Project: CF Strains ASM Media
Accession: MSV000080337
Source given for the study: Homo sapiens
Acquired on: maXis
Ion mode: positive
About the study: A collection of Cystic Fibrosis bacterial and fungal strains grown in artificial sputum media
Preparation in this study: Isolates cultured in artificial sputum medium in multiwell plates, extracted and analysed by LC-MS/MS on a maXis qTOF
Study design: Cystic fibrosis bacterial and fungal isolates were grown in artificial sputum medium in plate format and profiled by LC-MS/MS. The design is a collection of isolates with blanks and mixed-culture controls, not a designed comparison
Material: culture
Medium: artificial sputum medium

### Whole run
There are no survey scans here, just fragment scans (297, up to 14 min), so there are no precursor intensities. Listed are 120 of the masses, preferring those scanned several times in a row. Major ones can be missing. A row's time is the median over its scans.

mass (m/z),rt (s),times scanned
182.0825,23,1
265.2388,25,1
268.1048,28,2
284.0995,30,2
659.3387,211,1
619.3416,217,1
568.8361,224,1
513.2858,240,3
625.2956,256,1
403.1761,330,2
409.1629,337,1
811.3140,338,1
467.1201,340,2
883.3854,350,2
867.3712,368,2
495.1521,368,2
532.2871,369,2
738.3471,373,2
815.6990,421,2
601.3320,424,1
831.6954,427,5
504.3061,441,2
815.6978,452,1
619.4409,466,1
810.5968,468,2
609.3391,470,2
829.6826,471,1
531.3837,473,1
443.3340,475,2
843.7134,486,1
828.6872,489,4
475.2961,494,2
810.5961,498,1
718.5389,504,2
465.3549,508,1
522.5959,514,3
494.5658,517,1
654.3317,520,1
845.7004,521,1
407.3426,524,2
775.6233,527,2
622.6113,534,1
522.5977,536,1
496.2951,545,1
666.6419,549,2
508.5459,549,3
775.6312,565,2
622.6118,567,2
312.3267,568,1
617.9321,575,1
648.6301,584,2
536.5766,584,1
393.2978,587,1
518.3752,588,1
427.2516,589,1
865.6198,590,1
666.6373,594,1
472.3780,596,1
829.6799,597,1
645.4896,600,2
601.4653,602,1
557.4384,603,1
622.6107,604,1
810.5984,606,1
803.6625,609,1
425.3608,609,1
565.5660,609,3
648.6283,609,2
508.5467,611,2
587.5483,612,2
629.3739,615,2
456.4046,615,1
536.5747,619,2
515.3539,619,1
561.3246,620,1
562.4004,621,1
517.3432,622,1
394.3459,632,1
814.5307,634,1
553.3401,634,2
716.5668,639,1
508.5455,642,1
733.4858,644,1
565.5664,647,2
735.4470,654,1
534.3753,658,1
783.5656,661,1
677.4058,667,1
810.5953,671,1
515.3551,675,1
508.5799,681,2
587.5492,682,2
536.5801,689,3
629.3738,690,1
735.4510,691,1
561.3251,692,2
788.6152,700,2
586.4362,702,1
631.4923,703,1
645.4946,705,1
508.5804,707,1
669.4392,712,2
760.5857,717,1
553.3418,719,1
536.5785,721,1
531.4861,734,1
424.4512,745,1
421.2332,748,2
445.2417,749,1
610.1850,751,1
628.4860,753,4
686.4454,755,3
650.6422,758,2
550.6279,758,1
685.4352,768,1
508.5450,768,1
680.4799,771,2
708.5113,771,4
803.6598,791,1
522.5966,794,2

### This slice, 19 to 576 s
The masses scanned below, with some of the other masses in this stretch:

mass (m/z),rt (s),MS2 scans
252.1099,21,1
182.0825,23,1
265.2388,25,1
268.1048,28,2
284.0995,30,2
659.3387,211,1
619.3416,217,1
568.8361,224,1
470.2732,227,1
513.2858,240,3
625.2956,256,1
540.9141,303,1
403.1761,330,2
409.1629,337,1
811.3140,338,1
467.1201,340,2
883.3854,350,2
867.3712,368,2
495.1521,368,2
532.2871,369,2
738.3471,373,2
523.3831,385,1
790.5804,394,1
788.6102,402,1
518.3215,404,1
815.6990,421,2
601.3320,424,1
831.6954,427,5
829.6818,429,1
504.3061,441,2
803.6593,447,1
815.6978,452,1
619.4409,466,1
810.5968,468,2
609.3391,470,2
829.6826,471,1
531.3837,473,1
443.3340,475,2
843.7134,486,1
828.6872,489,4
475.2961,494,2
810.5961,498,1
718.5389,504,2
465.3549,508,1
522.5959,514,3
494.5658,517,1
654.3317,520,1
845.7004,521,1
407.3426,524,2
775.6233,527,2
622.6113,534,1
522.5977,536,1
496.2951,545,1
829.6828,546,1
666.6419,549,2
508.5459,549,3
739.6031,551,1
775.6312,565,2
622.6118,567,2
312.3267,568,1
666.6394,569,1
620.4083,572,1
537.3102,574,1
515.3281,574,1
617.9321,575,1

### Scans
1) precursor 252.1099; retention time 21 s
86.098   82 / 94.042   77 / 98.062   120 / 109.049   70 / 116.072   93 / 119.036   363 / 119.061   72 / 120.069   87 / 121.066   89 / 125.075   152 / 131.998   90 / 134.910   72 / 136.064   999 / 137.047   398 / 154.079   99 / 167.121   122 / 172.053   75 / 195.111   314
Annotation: Tentatively Deoxyadenosine, Nc1ncnc2c1ncn2C1CC(O)C(CO)O1 (C10H13N5O3, [M+H]+). Likely class: Purine nucleosides.
Peaks:
  m/z 119.061 C7H7N2+
  m/z 119.036 C5H3N4+
  m/z 116.072 C5H10NO2+
Candidates for C10H13N5O3 [M+H]+, with the chance of each:
  Deoxyadenosine, Nc1ncnc2c1ncn2C1CC(O)C(CO)O1, p=0.57
  cordycepin, Nc1ncnc2c1ncn2C1OC(CO)CC1O, p=0.09
  5'-deoxyadenosine, CC1OC(n2cnc3c(N)ncnc32)C(O)C1O, p=0.06
  Oxetanocin A, Nc1ncnc2c1ncn2C1OC(CO)C1CO, p=0.04
  something else, p=0.24

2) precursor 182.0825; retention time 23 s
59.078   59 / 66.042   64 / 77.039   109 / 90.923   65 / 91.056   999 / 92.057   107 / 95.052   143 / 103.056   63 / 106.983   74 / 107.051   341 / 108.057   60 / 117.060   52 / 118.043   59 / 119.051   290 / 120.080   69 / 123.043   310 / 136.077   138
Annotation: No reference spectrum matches. No formula scored well. Losses from the precursor: CH2O2 to 136.077, C2H5NO2 to 107.051. Low-mass fragments fit 77.039 C6H5+.

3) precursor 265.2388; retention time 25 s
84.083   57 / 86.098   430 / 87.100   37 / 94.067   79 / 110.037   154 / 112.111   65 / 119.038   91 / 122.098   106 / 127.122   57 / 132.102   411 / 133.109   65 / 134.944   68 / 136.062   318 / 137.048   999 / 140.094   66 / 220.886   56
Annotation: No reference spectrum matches. No formula scored well. Low-mass fragments fit 127.122 C7H15N2+, 112.111 C7H14N+.

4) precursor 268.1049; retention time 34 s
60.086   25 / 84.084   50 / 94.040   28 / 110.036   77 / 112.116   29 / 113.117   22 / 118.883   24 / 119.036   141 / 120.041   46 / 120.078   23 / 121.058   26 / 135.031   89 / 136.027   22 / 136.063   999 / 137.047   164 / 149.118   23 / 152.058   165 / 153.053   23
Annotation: Tentatively Adenosine, Nc1ncnc2c1ncn2C1OC(CO)C(O)C1O (C10H13N5O4, [M+H]+). Likely class: Purine nucleosides.
Peaks:
  m/z 137.047 C5H5N4O+
  m/z 135.031 C5H3N4O+
Candidates for C10H13N5O4 [M+H]+, with the chance of each:
  Adenosine, Nc1ncnc2c1ncn2C1OC(CO)C(O)C1O, p=0.65
  something else, p=0.35

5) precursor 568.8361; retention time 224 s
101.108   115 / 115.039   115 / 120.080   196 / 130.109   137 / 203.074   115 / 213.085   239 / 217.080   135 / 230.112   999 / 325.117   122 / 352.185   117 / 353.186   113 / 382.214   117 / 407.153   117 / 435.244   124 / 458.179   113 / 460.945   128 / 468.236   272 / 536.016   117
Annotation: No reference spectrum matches. No formula scored well. Low-mass fragments fit 115.039 C5H7O3+, 101.108 C5H13N2+.

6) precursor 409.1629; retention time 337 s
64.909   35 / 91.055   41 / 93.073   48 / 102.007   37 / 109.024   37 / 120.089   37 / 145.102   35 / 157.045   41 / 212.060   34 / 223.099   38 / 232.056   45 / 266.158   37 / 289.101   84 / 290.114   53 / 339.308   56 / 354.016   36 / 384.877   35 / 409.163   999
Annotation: Ion formula probably C22H26NaO6+. This scan alone may not settle the call.

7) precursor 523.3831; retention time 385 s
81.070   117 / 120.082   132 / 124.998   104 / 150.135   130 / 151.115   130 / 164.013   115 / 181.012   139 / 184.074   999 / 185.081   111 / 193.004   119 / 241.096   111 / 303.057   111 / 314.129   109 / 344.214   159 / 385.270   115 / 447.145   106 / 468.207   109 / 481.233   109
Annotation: A weak lead: SM 21:0;O2, C26H55N2O6P, [M+H]+. This scan alone may not settle the call.
Peaks:
  m/z 385.270 C18H42O6P+
  m/z 184.074 C5H15NO4P+
  m/z 124.998 C4HN2O3+
  m/z 120.082 C8H10N+
  m/z 81.070 C6H9+

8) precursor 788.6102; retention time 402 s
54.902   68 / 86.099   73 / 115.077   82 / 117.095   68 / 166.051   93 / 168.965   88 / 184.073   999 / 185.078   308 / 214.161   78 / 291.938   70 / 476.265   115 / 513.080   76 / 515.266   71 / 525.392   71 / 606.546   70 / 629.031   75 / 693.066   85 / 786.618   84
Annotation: Likely the lipid PC 36:1 (C44H86NO8P, [M+H]+). This scan alone may not settle the call.
Peaks:
  m/z 606.546 C38H72NO4+
  m/z 525.392 C27H58O7P+
  m/z 214.161 C15H20N+
  m/z 184.073 C5H15NO4P+
  m/z 166.051 C8H8NO3+

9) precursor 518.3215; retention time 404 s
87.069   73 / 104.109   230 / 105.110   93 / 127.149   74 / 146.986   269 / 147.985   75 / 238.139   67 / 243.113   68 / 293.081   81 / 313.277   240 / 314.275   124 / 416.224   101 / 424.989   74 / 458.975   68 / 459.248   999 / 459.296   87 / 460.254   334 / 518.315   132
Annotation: Likely the lipid LPC 16:0 (C24H50NO7P, [M+Na]+).
Peaks:
  m/z 459.248 C21H41NaO7P+ loss of C3H9N
  m/z 127.149 C9H19+

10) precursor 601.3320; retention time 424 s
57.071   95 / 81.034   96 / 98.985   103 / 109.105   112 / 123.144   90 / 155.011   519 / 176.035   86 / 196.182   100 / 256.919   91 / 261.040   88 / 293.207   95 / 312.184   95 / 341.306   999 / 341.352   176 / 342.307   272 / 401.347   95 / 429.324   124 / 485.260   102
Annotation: Likely the lipid LPI 18:0 (C27H53O12P, [M+H]+).
Peaks:
  m/z 429.324 C24H45O6+
  m/z 341.306 C21H41O3+
  m/z 261.040 C13H9O6+
  m/z 155.011 C3H8O5P+
  m/z 98.985 H4O4P+
  m/z 81.034 C5H5O+
  m/z 57.071 C4H9+

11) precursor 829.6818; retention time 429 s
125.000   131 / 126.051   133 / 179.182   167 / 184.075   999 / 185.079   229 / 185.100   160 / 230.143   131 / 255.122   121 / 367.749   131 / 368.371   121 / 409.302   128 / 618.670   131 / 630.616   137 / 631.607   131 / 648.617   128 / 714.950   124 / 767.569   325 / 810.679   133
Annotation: Ion formula probably C47H94N2O7P+. This scan alone may not settle the call.
Peaks:
  m/z 630.616 C42H80NO2+
  m/z 125.000 C2H6O4P+

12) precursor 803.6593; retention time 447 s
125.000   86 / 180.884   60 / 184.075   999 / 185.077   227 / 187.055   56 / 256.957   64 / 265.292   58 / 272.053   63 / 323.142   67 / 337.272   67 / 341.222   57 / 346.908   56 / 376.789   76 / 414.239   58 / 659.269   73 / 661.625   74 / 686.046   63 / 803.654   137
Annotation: Ion formula probably C45H92N2O7P+. This scan alone may not settle the call.
Peaks:
  m/z 803.654 C45H92N2O7P+ precursor
  m/z 125.000 C2H6O4P+

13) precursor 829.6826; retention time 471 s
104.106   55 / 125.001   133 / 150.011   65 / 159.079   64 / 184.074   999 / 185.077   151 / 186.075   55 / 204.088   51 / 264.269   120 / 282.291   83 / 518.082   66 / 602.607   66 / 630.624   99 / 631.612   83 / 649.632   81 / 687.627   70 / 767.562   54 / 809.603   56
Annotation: Ion formula probably C47H94N2O7P+.
Peaks:
  m/z 649.632 C46H81O+
  m/z 264.269 C18H34N+
  m/z 186.075 C8H12NO4+
  m/z 104.106 C5H14NO+

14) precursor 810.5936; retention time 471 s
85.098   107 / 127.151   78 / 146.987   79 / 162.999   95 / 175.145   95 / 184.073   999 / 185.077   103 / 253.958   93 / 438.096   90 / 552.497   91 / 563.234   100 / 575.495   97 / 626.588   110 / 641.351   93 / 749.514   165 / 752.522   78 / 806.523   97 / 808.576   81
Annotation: Likely formula C46H84NO8P ([M+H]+, ion C46H85NO8P+). Likely class: Glycerophospholipids. This scan alone may not settle the call.
Peaks:
  m/z 752.522 C42H75NO8P+ loss of C4H10
  m/z 626.588 C42H76NO2+
  m/z 552.497 C34H66NO4+
  m/z 184.073 C5H15NO4P+

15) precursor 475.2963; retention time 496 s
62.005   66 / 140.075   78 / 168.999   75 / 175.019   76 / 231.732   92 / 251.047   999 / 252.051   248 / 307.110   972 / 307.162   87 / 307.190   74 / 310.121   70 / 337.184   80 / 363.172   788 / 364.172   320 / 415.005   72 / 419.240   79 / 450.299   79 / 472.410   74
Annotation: Tentatively bis(2,4-ditert-butylphenyl) hydrogen phosphate, CC(C)(C)c1ccc(OP(=O)(O)Oc2ccc(C(C)(C)C)cc2C(C)(C)C)c(C(C)(C)C)c1 (C28H43O4P, [M+H]+). Likely class: Organic phosphoric acids and derivatives.
Peaks:
  m/z 363.172 C20H28O4P+
  m/z 307.110 C16H20O4P+
Candidates for C28H43O4P [M+H]+, with the chance of each:
  bis(2,4-ditert-butylphenyl) hydrogen phosphate, CC(C)(C)c1ccc(OP(=O)(O)Oc2ccc(C(C)(C)C)cc2C(C)(C)C)c(C(C)(C)C)c1, p=0.66
  something else, p=0.34

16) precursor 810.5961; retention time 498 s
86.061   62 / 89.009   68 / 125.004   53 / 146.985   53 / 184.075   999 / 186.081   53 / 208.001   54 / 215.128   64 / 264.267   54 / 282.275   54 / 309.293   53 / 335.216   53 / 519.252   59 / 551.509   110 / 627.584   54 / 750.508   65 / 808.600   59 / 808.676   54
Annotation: Likely the lipid PC 38:4 (C46H84NO8P, [M+H]+).
Peaks:
  m/z 627.584 C39H80O3P+
  m/z 264.267 C18H34N+
  m/z 215.128 C11H19O4+
  m/z 146.985 C4H4O4P+
  m/z 86.061 C4H8NO+

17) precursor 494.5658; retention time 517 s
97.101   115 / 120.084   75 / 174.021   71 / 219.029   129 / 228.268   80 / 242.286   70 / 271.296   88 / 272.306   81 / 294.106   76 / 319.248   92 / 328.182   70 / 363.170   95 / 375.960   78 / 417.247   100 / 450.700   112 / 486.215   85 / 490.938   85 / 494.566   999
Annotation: Ion formula probably C34H72N+.

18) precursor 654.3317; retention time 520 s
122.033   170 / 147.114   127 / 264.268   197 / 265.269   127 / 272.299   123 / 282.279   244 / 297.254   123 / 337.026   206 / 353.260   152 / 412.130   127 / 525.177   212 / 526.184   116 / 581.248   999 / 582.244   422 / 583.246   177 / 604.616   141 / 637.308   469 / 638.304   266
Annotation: Ion formula probably C33H54NO8P2+. This spectrum alone may not be enough to confirm it.
Peaks:
  m/z 638.304 C32H50NO8P2+ loss of CH4
  m/z 637.308 C33H51O8P2+ loss of NH3
  m/z 581.248 C29H43O8P2+ loss of C4H11N
  m/z 525.177 C25H35O8P2+
  m/z 412.130 C15H28NO8P2+
  m/z 282.279 C18H36NO+
  m/z 264.268 C18H34N+

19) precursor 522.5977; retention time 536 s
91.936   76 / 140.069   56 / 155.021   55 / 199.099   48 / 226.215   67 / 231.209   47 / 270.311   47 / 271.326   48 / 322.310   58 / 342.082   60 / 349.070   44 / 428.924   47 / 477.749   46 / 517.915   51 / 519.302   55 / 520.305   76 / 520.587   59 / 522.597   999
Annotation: Ion formula probably C36H76N+.

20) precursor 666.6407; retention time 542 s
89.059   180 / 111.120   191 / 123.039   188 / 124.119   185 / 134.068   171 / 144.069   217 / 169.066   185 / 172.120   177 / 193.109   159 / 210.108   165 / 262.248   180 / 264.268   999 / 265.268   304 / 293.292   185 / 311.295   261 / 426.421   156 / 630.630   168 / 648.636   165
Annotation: A weak lead: Cer 42:1;O3, C42H83NO4, [M+H]+. Some main peaks are unassigned, so the spectrum may be mixed.

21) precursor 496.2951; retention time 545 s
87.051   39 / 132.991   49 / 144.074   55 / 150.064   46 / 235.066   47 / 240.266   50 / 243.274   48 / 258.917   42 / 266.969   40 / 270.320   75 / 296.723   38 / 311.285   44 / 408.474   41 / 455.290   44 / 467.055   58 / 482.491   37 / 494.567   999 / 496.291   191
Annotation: Ion formula probably C28H44NNaO3P+. This ion alone may not settle the call. Some main peaks are unassigned, so the spectrum may be mixed.

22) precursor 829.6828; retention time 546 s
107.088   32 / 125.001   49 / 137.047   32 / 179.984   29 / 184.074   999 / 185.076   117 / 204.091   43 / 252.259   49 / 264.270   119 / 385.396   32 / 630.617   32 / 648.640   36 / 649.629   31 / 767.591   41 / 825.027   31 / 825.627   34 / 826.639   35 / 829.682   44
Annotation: Ion formula probably C47H94N2O7P+.
Peaks:
  m/z 829.682 C47H94N2O7P+ precursor
  m/z 264.270 C18H34N+
  m/z 125.001 C2H6O4P+

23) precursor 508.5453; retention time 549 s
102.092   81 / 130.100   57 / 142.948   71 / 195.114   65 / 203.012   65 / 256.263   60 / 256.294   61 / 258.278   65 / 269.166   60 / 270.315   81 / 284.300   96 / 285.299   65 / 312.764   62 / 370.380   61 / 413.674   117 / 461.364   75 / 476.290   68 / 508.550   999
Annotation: Ion formula probably C34H70NO+. This scan alone may not settle the call.

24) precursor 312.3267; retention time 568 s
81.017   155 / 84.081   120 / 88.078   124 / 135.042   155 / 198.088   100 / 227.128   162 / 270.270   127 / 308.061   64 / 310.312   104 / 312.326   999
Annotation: Ion formula probably C20H42NO+. This scan alone may not settle the call.

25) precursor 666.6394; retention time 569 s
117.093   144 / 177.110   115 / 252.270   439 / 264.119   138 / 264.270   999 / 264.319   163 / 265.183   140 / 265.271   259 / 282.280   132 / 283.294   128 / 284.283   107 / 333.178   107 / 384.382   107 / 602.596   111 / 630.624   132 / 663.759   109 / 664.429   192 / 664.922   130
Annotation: Likely the lipid Cer 42:1;O3 (C42H83NO4, [M+H]+).
Peaks:
  m/z 630.624 C42H80NO2+ loss of 2 H2O
  m/z 384.382 C24H50NO2+
  m/z 282.280 C18H36NO+
  m/z 264.270 C18H34N+
  m/z 252.270 C17H34N+

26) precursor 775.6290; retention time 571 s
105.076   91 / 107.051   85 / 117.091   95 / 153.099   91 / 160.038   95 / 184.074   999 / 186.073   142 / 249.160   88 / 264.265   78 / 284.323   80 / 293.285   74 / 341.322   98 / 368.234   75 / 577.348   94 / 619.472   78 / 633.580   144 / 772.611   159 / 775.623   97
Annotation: Ion formula probably C43H88N2O7P+.
Peaks:
  m/z 619.472 C34H68O7P+
  m/z 368.234 C20H35NO3P+
  m/z 341.322 C25H41+
  m/z 293.285 C20H37O+
  m/z 184.074 C5H15NO4P+
  m/z 117.091 C6H13O2+

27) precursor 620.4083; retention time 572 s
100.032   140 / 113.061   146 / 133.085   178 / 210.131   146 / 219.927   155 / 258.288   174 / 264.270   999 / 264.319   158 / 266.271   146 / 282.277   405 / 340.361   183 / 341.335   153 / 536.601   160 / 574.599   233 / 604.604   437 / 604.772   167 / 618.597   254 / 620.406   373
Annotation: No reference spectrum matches. No formula scored well. Low-mass fragments fit 113.061 C6H9O2+.

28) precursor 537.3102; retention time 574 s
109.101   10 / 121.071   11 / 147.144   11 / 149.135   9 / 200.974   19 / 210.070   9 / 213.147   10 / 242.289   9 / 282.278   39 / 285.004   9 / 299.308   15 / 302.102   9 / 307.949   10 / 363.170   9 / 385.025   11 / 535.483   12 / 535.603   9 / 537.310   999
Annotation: Ion formula probably C31H47NaO4P+. This ion alone may not settle the call.

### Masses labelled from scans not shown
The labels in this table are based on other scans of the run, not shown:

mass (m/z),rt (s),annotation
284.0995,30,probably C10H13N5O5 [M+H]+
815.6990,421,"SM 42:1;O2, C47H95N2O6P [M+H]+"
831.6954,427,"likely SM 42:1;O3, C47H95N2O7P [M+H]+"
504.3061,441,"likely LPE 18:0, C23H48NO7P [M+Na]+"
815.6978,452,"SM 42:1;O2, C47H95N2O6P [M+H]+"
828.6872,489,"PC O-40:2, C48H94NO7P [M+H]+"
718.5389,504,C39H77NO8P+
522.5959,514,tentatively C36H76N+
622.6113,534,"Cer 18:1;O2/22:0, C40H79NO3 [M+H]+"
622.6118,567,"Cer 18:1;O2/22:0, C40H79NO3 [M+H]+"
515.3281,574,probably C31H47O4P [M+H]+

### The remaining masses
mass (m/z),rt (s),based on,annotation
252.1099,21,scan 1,"tentatively Deoxyadenosine, C10H13N5O3 [M+H]+"
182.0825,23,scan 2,not assigned
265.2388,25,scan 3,not assigned
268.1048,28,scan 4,"tentatively Adenosine, C10H13N5O4 [M+H]+"
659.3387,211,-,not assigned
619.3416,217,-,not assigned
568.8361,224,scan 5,not assigned
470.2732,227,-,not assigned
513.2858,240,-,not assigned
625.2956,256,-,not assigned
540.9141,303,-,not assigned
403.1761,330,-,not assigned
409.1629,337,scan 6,tentatively C22H26NaO6+
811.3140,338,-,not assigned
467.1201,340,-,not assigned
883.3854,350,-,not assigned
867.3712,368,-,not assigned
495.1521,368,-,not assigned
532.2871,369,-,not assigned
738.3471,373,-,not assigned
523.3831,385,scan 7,"tentatively SM 21:0;O2, C26H55N2O6P [M+H]+"
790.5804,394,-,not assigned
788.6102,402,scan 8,"likely PC 36:1, C44H86NO8P [M+H]+"
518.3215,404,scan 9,"likely LPC 16:0, C24H50NO7P [M+Na]+"
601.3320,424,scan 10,"likely LPI 18:0, C27H53O12P [M+H]+"
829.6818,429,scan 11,tentatively C47H94N2O7P+
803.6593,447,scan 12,tentatively C45H92N2O7P+
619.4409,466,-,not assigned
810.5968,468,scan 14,probably C46H84NO8P [M+H]+
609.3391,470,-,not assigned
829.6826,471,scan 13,tentatively C47H94N2O7P+
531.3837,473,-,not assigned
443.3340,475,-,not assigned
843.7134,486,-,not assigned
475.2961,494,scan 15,"tentatively bis(2,4-ditert-butylphenyl) hydrogen phosphate, C28H43O4P [M+H]+, usually a lab contaminant"
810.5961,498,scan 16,"likely PC 38:4, C46H84NO8P [M+H]+"
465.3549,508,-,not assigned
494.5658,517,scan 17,tentatively C34H72N+
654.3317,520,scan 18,tentatively C33H54NO8P2+
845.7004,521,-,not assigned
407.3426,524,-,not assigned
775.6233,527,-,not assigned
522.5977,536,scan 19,tentatively C36H76N+
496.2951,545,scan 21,tentatively C28H44NNaO3P+ (the spectrum may be mixed)
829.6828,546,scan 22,tentatively C47H94N2O7P+
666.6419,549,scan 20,"tentatively Cer 42:1;O3, C42H83NO4 [M+H]+ (the spectrum may be mixed)"
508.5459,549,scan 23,tentatively C34H70NO+
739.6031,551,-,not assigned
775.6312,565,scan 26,tentatively C43H88N2O7P+
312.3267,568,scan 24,tentatively C20H42NO+
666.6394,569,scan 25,"likely Cer 42:1;O3, C42H83NO4 [M+H]+"
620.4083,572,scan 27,not assigned
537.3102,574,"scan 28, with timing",probably [M+Na]+ of the molecule that gives 515.3281 (C31H47O4P)
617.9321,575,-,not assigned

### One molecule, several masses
- At 574 s, 2 masses probably come from one molecule, C31H47O4P: 515.3281 [M+H]+ and 537.3102 [M+Na]+.